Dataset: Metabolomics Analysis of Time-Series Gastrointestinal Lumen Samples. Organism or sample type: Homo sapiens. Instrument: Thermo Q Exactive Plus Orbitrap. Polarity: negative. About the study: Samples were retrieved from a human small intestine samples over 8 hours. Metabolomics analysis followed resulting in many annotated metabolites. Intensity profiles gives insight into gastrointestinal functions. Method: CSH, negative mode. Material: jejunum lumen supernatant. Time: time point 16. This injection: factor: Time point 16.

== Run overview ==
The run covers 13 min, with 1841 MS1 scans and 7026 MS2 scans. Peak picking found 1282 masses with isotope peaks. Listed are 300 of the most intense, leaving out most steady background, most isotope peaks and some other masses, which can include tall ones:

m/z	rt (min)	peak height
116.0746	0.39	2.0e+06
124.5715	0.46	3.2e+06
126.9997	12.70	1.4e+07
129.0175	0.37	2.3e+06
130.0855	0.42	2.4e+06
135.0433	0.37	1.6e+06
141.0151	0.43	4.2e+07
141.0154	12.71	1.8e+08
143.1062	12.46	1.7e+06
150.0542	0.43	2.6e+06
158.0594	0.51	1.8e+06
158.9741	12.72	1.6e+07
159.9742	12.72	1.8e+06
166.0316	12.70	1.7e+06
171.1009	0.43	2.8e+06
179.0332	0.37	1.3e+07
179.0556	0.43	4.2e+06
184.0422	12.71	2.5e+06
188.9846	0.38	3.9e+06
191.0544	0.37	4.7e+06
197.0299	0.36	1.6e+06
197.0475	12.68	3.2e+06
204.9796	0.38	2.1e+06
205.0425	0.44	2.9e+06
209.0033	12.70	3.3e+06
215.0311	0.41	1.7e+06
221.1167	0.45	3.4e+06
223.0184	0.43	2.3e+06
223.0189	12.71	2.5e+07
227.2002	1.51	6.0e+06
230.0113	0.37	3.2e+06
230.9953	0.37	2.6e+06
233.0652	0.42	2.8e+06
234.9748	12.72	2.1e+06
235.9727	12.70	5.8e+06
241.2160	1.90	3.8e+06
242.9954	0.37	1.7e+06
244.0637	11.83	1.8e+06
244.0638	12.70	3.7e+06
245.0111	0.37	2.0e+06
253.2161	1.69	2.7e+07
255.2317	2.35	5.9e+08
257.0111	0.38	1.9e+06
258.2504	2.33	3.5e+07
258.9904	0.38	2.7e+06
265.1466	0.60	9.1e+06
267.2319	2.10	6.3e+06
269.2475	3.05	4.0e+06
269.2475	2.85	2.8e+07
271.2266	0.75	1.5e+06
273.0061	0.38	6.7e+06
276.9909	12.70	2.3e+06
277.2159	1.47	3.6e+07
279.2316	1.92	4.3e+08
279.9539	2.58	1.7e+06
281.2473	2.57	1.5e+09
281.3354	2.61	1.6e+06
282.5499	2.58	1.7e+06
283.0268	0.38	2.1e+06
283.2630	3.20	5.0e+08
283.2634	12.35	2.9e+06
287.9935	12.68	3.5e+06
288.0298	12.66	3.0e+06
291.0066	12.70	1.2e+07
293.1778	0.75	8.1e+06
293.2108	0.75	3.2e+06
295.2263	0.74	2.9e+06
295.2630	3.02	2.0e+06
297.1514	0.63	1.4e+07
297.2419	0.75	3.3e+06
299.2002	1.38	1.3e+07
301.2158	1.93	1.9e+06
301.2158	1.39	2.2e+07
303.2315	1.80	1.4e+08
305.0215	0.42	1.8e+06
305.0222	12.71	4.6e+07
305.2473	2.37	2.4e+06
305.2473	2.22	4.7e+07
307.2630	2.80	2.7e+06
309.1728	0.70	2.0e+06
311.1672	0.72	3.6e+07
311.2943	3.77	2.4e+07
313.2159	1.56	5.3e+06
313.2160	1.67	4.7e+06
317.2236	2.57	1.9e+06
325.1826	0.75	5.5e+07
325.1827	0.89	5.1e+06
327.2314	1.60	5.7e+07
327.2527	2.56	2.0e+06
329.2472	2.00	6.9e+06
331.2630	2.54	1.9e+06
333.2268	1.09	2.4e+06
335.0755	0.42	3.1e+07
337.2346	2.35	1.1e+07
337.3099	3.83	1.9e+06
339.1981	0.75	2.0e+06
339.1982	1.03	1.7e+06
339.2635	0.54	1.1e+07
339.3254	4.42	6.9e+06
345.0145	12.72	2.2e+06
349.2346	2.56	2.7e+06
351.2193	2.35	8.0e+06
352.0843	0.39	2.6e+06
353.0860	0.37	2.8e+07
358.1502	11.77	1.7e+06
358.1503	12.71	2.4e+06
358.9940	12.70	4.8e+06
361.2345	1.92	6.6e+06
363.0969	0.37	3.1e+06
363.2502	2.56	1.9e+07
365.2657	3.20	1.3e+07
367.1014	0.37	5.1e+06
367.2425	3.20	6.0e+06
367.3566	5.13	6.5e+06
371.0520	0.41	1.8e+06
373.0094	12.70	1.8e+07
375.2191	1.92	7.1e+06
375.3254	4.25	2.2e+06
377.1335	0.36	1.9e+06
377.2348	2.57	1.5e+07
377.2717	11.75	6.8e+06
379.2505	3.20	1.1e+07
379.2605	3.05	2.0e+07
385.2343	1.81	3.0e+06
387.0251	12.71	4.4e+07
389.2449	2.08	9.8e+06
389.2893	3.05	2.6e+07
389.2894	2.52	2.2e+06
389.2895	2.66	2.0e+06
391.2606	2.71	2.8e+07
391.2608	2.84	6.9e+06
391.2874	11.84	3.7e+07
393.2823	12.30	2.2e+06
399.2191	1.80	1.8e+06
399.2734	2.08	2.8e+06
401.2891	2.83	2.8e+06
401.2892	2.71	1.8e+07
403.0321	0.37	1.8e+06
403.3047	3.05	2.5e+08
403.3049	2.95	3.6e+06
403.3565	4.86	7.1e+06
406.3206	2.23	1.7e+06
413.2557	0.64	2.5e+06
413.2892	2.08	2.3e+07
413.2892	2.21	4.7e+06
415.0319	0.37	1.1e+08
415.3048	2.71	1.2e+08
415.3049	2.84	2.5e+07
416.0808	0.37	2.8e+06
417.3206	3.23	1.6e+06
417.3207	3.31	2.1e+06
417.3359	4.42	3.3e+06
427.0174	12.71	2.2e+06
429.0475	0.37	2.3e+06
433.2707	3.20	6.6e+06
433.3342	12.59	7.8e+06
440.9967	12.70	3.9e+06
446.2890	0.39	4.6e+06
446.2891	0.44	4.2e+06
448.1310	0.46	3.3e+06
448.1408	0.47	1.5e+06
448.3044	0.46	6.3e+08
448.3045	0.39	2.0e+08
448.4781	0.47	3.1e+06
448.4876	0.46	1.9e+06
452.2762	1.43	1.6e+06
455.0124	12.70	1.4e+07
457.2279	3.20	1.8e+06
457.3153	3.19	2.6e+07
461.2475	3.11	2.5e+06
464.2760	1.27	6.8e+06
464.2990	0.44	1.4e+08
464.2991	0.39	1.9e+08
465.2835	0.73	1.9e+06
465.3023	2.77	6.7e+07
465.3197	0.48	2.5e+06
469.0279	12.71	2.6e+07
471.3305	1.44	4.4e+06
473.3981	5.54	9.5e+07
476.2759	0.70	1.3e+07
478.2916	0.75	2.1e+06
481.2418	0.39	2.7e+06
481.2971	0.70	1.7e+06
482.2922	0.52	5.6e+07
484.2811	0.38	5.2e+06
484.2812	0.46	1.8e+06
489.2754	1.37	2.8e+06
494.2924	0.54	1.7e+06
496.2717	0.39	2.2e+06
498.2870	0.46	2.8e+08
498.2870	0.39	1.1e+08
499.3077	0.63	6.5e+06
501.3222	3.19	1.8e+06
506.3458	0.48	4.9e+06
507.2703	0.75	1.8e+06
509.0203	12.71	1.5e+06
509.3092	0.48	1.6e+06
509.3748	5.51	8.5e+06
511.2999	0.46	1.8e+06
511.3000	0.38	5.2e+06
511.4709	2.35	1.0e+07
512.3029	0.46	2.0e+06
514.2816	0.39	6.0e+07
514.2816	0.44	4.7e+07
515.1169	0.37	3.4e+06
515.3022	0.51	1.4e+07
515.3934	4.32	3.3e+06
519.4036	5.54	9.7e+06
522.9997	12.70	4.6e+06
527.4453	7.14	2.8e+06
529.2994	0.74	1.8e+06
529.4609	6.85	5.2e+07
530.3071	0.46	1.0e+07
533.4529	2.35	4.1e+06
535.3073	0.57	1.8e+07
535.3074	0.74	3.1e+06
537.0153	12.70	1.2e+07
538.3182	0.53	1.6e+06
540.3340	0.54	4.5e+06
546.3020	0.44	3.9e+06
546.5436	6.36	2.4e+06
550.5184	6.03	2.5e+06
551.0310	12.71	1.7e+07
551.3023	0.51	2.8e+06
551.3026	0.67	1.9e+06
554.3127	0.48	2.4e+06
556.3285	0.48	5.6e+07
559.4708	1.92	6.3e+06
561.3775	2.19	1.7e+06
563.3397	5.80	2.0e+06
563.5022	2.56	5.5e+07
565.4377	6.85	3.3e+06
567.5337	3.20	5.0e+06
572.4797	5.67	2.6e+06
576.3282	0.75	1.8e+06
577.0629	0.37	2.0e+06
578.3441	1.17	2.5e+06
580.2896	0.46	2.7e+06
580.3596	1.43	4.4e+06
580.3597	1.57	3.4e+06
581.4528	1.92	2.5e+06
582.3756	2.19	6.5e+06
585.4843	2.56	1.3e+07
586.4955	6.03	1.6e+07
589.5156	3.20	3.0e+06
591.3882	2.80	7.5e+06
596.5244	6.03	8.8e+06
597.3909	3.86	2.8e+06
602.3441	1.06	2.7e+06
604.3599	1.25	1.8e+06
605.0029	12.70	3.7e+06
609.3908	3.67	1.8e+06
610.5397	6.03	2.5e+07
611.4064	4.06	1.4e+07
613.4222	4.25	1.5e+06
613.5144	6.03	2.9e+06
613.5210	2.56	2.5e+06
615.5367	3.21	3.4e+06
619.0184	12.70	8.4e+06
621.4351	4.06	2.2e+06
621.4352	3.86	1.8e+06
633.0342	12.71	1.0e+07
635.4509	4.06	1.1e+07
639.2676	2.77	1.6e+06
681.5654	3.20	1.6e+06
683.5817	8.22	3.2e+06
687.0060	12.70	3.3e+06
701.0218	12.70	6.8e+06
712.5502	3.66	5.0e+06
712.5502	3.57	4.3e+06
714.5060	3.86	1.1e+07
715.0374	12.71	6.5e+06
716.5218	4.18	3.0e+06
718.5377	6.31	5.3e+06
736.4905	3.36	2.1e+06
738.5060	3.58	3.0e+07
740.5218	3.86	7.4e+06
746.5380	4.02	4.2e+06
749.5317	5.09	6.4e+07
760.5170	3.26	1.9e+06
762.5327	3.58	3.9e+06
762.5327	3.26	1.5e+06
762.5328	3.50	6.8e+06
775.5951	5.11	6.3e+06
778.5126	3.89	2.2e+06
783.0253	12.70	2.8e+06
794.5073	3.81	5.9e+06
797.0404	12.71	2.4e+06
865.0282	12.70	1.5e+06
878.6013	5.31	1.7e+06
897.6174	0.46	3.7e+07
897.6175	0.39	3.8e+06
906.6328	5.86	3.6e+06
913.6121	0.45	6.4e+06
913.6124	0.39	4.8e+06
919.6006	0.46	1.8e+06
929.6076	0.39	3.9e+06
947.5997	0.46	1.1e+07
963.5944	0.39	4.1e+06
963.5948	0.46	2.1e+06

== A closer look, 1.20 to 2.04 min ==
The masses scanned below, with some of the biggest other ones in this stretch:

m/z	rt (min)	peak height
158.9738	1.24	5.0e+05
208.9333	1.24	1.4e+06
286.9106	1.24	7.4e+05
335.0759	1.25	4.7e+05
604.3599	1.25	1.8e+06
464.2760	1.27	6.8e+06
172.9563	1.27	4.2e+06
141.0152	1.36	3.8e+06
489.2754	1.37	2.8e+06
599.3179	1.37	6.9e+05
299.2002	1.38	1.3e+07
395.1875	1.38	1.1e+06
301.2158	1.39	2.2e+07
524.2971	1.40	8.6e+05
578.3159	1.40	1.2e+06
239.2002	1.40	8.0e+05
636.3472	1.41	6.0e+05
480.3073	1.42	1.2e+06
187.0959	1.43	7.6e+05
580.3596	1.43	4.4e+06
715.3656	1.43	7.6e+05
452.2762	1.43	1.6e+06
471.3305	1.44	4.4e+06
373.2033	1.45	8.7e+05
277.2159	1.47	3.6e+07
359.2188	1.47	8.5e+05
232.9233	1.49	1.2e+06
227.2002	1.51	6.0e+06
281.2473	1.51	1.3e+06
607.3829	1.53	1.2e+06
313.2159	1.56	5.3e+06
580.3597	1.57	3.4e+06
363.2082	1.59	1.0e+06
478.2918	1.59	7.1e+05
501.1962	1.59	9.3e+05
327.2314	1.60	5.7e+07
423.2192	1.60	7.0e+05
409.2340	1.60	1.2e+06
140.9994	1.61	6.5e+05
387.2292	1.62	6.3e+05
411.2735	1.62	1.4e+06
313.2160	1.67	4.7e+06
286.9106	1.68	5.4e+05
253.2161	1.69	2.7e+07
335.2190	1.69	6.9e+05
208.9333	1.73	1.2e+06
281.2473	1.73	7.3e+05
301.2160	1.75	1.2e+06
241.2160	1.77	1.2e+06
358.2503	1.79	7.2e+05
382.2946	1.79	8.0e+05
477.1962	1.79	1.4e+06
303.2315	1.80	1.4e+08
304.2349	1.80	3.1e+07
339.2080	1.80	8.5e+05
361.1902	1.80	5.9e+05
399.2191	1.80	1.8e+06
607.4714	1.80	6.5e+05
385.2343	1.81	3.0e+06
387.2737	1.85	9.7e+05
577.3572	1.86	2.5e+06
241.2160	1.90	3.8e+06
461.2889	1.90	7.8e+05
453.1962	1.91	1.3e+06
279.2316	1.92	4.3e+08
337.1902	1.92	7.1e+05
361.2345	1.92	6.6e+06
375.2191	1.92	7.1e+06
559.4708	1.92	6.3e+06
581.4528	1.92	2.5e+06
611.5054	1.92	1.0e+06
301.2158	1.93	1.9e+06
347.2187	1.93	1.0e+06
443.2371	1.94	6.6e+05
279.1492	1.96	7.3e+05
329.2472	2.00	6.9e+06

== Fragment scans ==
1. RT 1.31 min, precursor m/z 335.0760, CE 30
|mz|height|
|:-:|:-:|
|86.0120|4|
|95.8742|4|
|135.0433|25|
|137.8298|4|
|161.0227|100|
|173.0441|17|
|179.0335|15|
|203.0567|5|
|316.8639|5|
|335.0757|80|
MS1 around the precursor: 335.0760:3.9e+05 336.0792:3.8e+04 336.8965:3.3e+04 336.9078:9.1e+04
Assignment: C16H15O8-; most likely C16H16O8 as [M-H]-. No structure assigned. Estimated probability 0.86. Class: Cinnamic acids and derivatives.
Ranked candidates for C16H16O8 [M-H]-:
- 3-Caffeoylquinic acid lactone, O=C(C=Cc1ccc(O)c(O)c1)OC1CC2(O)CC(OC2=O)C1O (0.10)
- 4-Caffeoyl-1,5-quinide, O=C(C=Cc1ccc(O)c(O)c1)OC1C(O)CC2(O)CC1OC2=O (0.09)
- 4-o-caffeoylshikimic acid, O=C(C=Cc1ccc(O)c(O)c1)OC1C(O)C=C(C(=O)O)CC1O (0.04)
- Dactylifric acid, O=C(C=Cc1ccc(O)c(O)c1)OC1C=C(C(=O)O)CC(O)C1O (0.04)
- O=C(C=Cc1ccc(O)c(O)c1)OC1CC2(O)CC(O)C1OC2=O (0.03)
- something else (0.70)
Annotated peaks:
- 161.0227: C9H5O3-
- 173.0441: C7H9O5-
- 179.0335: C9H7O4-
- 335.0757: C16H15O8- (precursor)

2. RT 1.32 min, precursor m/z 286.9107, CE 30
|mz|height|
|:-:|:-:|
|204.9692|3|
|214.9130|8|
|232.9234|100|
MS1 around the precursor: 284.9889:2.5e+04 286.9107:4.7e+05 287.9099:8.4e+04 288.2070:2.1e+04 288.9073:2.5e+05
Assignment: Reads as metal adduct ion. Estimated probability 0.62.

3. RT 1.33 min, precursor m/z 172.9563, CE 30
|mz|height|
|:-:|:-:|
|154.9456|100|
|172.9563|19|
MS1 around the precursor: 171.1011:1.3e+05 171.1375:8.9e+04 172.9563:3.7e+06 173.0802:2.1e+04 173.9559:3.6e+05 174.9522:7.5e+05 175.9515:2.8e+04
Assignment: Tentative composition C7H3Cl2O-. Possibly formed in the source. Estimated probability 0.88.

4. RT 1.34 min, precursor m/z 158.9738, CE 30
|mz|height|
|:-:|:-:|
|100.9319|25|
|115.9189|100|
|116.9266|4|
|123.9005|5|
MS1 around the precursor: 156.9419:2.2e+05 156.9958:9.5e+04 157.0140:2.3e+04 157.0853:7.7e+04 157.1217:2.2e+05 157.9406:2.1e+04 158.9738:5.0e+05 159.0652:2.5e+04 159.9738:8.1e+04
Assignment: Reads as inorganic or metal-containing ion. Estimated probability 0.80.

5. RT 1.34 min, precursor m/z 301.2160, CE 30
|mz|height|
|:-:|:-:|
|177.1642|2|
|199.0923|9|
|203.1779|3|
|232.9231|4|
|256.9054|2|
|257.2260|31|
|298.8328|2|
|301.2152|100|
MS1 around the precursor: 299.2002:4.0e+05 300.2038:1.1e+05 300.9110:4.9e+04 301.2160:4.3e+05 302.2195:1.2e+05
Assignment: C20H29O2-; most likely C20H30O2 as [M-H]-. No structure assigned. A better scan would help confirm this. Estimated probability 0.89.
Annotated peaks:
- 177.1642: C13H21-
- 257.2260: C19H29-
- 301.2152: C20H29O2- (precursor)

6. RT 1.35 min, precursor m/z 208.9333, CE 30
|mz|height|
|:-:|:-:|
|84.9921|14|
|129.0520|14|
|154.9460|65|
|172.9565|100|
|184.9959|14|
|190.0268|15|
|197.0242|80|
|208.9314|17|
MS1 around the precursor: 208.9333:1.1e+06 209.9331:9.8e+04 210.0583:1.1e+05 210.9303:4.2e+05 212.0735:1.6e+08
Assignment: Reads as inorganic or metal-containing ion. Estimated probability 0.80.

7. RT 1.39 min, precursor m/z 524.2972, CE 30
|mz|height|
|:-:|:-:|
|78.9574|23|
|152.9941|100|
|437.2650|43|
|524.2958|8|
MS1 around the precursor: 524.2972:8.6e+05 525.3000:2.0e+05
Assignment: Likely the lipid LPS 18:0 (C24H48NO9P, [M-H]-). Estimated probability 0.86.
Annotated peaks:
- 152.9941: C3H6O5P-
- 437.2650: C21H42O7P-
- 524.2958: C24H47NO9P- (precursor)

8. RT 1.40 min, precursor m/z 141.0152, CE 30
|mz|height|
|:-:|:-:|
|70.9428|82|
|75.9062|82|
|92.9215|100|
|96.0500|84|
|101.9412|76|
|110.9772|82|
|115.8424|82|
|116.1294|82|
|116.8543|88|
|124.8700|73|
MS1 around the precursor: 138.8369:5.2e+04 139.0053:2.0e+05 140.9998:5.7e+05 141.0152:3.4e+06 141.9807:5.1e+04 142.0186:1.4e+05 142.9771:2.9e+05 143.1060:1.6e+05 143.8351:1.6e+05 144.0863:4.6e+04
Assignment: Reads as inorganic or metal-containing ion. Estimated probability 0.65.

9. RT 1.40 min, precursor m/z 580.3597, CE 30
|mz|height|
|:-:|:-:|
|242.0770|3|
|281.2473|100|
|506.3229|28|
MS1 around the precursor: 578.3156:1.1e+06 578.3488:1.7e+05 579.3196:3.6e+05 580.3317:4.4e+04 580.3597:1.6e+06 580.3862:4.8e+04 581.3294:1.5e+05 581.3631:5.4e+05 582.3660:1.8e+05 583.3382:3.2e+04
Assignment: A weak lead: LPC 18:1, C26H52NO7P, [M+CH3COO]-. Estimated probability 0.51.
Annotated peaks:
- 281.2473: C18H33O2-
- 506.3229: C25H49NO7P-

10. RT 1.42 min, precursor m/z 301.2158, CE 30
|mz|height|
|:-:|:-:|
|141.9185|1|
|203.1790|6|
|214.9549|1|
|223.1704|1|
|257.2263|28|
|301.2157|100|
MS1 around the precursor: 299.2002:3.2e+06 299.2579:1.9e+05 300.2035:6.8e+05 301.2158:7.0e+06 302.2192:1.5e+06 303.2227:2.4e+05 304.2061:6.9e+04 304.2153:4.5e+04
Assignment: C20H29O2-; most likely C20H30O2 as [M-H]-. No structure assigned. Estimated probability 0.95.
Annotated peaks:
- 203.1790: C15H23-
- 257.2263: C19H29-
- 301.2157: C20H29O2- (precursor)

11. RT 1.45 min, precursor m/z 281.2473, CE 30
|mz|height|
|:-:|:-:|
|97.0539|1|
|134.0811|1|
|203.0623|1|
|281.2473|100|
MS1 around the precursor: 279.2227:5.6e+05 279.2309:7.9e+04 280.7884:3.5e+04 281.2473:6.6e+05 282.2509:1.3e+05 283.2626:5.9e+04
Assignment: Tentative composition C18H33O2-.

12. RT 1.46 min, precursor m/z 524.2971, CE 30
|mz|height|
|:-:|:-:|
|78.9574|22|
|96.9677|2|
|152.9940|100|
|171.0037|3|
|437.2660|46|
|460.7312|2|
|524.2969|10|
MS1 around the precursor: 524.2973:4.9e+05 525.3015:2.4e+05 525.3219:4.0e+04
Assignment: Tentative composition C24H47NO9P-. Another ion of the same compound would help confirm this. Estimated probability 0.59.
Annotated peaks:
- 152.9940: C3H6O5P-
- 437.2660: C21H42O7P-
- 524.2969: C24H47NO9P- (precursor)

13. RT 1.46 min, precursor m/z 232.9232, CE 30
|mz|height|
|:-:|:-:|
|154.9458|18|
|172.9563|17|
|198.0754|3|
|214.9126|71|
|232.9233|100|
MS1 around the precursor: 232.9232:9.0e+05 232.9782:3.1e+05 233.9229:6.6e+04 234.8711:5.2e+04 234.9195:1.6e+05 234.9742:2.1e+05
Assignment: Reads as inorganic or metal-containing ion. Estimated probability 0.80.

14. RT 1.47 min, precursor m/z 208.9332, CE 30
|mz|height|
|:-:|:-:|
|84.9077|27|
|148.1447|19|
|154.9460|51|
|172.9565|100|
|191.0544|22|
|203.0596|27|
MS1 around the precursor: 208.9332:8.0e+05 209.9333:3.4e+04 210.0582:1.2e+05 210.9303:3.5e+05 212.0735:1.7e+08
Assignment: Reads as inorganic or metal-containing ion. Estimated probability 0.80.

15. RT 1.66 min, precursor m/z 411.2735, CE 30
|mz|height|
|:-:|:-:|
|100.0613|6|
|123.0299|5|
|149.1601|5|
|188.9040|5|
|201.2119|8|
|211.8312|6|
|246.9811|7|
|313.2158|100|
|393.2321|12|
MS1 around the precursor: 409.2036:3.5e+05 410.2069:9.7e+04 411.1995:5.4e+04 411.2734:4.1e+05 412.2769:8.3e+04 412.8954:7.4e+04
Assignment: The ion is C23H39O6-. A better scan would help confirm this. Estimated probability 0.95.
Annotated peaks:
- 123.0299: C3H7O5-
- 313.2158: C21H29O2-

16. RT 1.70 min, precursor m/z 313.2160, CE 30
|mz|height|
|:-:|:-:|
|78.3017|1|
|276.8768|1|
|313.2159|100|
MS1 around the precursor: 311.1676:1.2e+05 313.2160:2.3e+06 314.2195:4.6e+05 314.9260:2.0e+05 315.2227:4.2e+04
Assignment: Tentative composition C21H29O2-. A better scan would help confirm this.

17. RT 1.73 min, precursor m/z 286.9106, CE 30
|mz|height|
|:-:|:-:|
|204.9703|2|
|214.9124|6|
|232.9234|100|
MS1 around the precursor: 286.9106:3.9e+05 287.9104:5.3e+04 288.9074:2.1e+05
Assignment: Reads as metal adduct ion. Estimated probability 0.62.

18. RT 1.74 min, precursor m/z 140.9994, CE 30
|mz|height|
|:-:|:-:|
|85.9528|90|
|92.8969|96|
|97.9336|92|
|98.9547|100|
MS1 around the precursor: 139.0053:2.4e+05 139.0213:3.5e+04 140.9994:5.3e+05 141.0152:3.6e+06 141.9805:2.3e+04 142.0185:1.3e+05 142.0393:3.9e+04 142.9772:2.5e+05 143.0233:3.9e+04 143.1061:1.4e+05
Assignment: Reads as inorganic or metal-containing ion. Estimated probability 0.65. The spectrum may be mixed.

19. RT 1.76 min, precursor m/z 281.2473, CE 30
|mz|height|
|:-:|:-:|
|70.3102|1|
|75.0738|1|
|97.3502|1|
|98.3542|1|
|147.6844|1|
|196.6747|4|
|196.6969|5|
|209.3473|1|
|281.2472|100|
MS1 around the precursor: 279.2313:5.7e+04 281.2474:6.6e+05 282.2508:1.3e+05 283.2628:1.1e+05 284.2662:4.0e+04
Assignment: Tentative composition C18H33O2-. A better scan would help confirm this.

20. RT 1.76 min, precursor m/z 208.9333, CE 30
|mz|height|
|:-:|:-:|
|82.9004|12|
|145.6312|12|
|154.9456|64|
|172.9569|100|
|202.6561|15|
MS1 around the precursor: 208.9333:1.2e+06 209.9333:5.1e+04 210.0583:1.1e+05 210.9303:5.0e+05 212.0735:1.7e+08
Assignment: The ion is C7H4Cl3O-. A better scan would help confirm this.

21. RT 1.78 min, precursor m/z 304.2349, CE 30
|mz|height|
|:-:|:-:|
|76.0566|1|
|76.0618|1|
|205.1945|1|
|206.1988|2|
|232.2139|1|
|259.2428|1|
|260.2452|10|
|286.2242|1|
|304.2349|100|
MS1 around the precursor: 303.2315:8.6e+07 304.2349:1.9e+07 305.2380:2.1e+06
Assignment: The ion is C20H31O2-. What was isolated is the M+1 isotope of that ion.

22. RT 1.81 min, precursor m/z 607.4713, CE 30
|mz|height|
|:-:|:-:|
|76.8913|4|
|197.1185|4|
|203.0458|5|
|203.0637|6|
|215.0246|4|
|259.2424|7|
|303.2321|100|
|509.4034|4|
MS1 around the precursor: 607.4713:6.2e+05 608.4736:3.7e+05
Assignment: Tentative composition C40H63O4-. Estimated probability 0.90.
Annotated peaks:
- 259.2424: C19H31-
- 303.2321: C20H31O2-

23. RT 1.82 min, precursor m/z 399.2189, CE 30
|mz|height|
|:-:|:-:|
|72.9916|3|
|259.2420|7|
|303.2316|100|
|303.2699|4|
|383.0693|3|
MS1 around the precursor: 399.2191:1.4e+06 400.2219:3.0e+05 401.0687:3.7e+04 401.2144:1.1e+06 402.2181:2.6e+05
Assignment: Tentative formulas, best first: C21H35O5S- 0.30. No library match.

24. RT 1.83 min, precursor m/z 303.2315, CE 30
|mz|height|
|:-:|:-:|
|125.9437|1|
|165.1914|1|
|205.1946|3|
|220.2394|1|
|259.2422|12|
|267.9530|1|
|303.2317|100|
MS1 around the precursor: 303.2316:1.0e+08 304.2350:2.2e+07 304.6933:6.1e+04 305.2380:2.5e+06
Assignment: A weak lead: FA 20:4, C20H32O2, [M-H]-. Estimated probability 0.59.
Annotated peaks:
- 205.1946: C15H25-
- 259.2422: C19H31-
- 303.2317: C20H31O2- (precursor)

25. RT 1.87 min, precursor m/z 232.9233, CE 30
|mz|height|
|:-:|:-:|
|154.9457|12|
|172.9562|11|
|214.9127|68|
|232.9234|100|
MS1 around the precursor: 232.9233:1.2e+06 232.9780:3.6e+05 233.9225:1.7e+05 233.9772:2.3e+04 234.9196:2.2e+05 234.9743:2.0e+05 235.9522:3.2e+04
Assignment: Reads as inorganic or metal-containing ion. Estimated probability 0.80.

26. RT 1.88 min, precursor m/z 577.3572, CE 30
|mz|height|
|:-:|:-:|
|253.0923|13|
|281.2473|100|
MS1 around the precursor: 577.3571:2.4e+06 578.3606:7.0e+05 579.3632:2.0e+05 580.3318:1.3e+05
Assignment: Tentative composition C29H53O11-. Estimated probability 0.76.
Annotated peaks:
- 253.0923: C9H17O8-
- 281.2473: C18H33O2-

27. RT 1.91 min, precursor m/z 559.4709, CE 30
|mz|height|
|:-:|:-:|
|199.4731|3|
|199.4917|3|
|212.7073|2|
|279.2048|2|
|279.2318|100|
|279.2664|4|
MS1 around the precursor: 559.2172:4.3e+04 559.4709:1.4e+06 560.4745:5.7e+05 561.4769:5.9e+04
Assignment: Tentative composition C36H63O4-. Estimated probability 0.73.
Annotated peaks:
- 279.2318: C18H31O2-

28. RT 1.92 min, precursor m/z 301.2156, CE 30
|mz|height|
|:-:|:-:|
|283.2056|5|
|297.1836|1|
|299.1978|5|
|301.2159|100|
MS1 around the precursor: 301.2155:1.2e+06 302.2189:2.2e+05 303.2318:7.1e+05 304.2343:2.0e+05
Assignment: Tentative composition C20H29O2-. A better scan would help confirm this.

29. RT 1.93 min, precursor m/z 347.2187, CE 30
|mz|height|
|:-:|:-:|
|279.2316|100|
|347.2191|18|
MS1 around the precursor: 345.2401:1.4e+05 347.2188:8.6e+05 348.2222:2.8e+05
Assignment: Tentative composition C19H32NaO4-. Another ion of the same compound would help confirm this. Estimated probability 0.61.
Annotated peaks:
- 279.2316: C18H31O2-
- 347.2191: C19H32NaO4- (precursor)

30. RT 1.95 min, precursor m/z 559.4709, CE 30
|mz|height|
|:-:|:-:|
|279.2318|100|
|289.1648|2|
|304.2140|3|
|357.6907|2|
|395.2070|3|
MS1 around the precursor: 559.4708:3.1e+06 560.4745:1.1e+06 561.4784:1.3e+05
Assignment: Tentative composition C36H63O4-. Estimated probability 0.80.
Annotated peaks:
- 279.2318: C18H31O2-

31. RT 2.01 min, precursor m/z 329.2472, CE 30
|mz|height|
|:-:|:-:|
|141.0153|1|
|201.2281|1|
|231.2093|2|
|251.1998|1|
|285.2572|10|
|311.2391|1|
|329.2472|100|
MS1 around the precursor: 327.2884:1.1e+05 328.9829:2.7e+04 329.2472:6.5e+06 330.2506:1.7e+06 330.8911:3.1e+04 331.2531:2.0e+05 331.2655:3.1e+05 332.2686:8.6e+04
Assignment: C22H33O2-; most likely C22H34O2 as [M-H]-. No structure assigned. Estimated probability 0.78.
Annotated peaks:
- 251.1998: C16H27O2-
- 285.2572: C21H33-
- 329.2472: C22H33O2- (precursor)

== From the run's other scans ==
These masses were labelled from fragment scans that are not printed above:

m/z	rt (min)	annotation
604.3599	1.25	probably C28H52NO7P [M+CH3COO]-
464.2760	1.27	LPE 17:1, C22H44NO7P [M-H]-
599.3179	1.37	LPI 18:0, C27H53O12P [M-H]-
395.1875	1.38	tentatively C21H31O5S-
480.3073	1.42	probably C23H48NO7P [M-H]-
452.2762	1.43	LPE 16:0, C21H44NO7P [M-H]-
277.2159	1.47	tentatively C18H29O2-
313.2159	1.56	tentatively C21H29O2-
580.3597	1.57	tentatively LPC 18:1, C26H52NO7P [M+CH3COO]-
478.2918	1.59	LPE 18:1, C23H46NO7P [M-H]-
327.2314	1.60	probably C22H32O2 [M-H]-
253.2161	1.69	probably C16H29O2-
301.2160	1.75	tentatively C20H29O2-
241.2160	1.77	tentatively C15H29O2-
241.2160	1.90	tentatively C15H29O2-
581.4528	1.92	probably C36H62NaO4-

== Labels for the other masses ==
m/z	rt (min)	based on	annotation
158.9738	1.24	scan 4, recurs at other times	probably an inorganic or metal-containing ion (perhaps background, or a peak's tail)
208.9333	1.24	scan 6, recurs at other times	probably an inorganic or metal-containing ion (perhaps background, or a peak's tail)
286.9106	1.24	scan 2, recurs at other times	probably a metal adduct ion (perhaps background, or a peak's tail)
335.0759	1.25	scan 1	probably C16H16O8 [M-H]-
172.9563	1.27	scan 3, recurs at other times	tentatively C7H3Cl2O- (perhaps background, or a peak's tail)
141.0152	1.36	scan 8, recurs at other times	probably an inorganic or metal-containing ion (perhaps background, or a peak's tail)
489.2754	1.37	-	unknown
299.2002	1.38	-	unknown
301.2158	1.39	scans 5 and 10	probably C20H30O2 [M-H]-
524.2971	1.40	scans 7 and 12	likely LPS 18:0, C24H48NO9P [M-H]-
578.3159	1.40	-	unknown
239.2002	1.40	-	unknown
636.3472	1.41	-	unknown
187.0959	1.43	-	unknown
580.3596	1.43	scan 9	tentatively LPC 18:1, C26H52NO7P [M+CH3COO]-
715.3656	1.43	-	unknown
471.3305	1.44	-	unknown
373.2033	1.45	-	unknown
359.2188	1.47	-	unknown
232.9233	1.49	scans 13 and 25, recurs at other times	probably an inorganic or metal-containing ion (perhaps background, or a peak's tail)
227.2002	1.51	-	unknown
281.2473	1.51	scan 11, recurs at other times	tentatively C18H33O2- (perhaps background, or a peak's tail)
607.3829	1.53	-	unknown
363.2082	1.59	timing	probably [M+Cl]- of the molecule that gives 327.2314 (C22H32O2)
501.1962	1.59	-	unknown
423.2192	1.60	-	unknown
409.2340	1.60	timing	probably [M-H+CH3COONa]- of the molecule that gives 327.2314 (C22H32O2)
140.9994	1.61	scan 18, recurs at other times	probably an inorganic or metal-containing ion (perhaps background, or a peak's tail)
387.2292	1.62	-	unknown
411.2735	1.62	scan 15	probably C23H39O6-
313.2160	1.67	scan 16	tentatively C21H29O2-
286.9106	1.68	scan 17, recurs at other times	probably a metal adduct ion (perhaps background, or a peak's tail)
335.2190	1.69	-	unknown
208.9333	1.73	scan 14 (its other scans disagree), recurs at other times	probably an inorganic or metal-containing ion (perhaps background, or a peak's tail)
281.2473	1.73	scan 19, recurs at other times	tentatively C18H33O2- (perhaps background, or a peak's tail)
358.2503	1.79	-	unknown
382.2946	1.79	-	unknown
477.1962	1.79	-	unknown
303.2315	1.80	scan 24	tentatively FA 20:4, C20H32O2 [M-H]-
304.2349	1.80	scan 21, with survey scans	probably an isotope peak of 303.2315
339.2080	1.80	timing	probably [M+Cl]- of the molecule that gives 303.2315 (tentatively FA 20:4)
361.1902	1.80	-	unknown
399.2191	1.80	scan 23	unknown
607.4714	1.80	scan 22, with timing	probably [2M-H]- of the molecule that gives 303.2315 (tentatively FA 20:4)
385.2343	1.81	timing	probably [M-H+CH3COONa]- of the molecule that gives 303.2315 (tentatively FA 20:4)
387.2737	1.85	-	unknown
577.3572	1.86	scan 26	tentatively C29H53O11-
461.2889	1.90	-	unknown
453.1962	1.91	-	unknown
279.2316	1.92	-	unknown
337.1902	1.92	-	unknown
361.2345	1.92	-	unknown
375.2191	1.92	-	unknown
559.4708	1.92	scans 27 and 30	tentatively C36H63O4-
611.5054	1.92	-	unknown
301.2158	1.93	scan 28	tentatively C20H29O2-
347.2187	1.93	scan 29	tentatively C19H32NaO4-
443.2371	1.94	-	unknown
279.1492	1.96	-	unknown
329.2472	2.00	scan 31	probably C22H34O2 [M-H]-

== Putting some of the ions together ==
- At 1.60 min, 3 masses probably come from one molecule, C22H32O2: 327.2314 [M-H]-, 363.2082 [M+Cl]- and 409.2340 [M-H+CH3COONa]-.
- At 1.80 min, 4 masses probably come from one molecule, tentatively FA 20:4 (C20H32O2): 303.2315 [M-H]-, 339.2080 [M+Cl]-, 385.2343 [M-H+CH3COONa]- and 607.4714 [2M-H]-.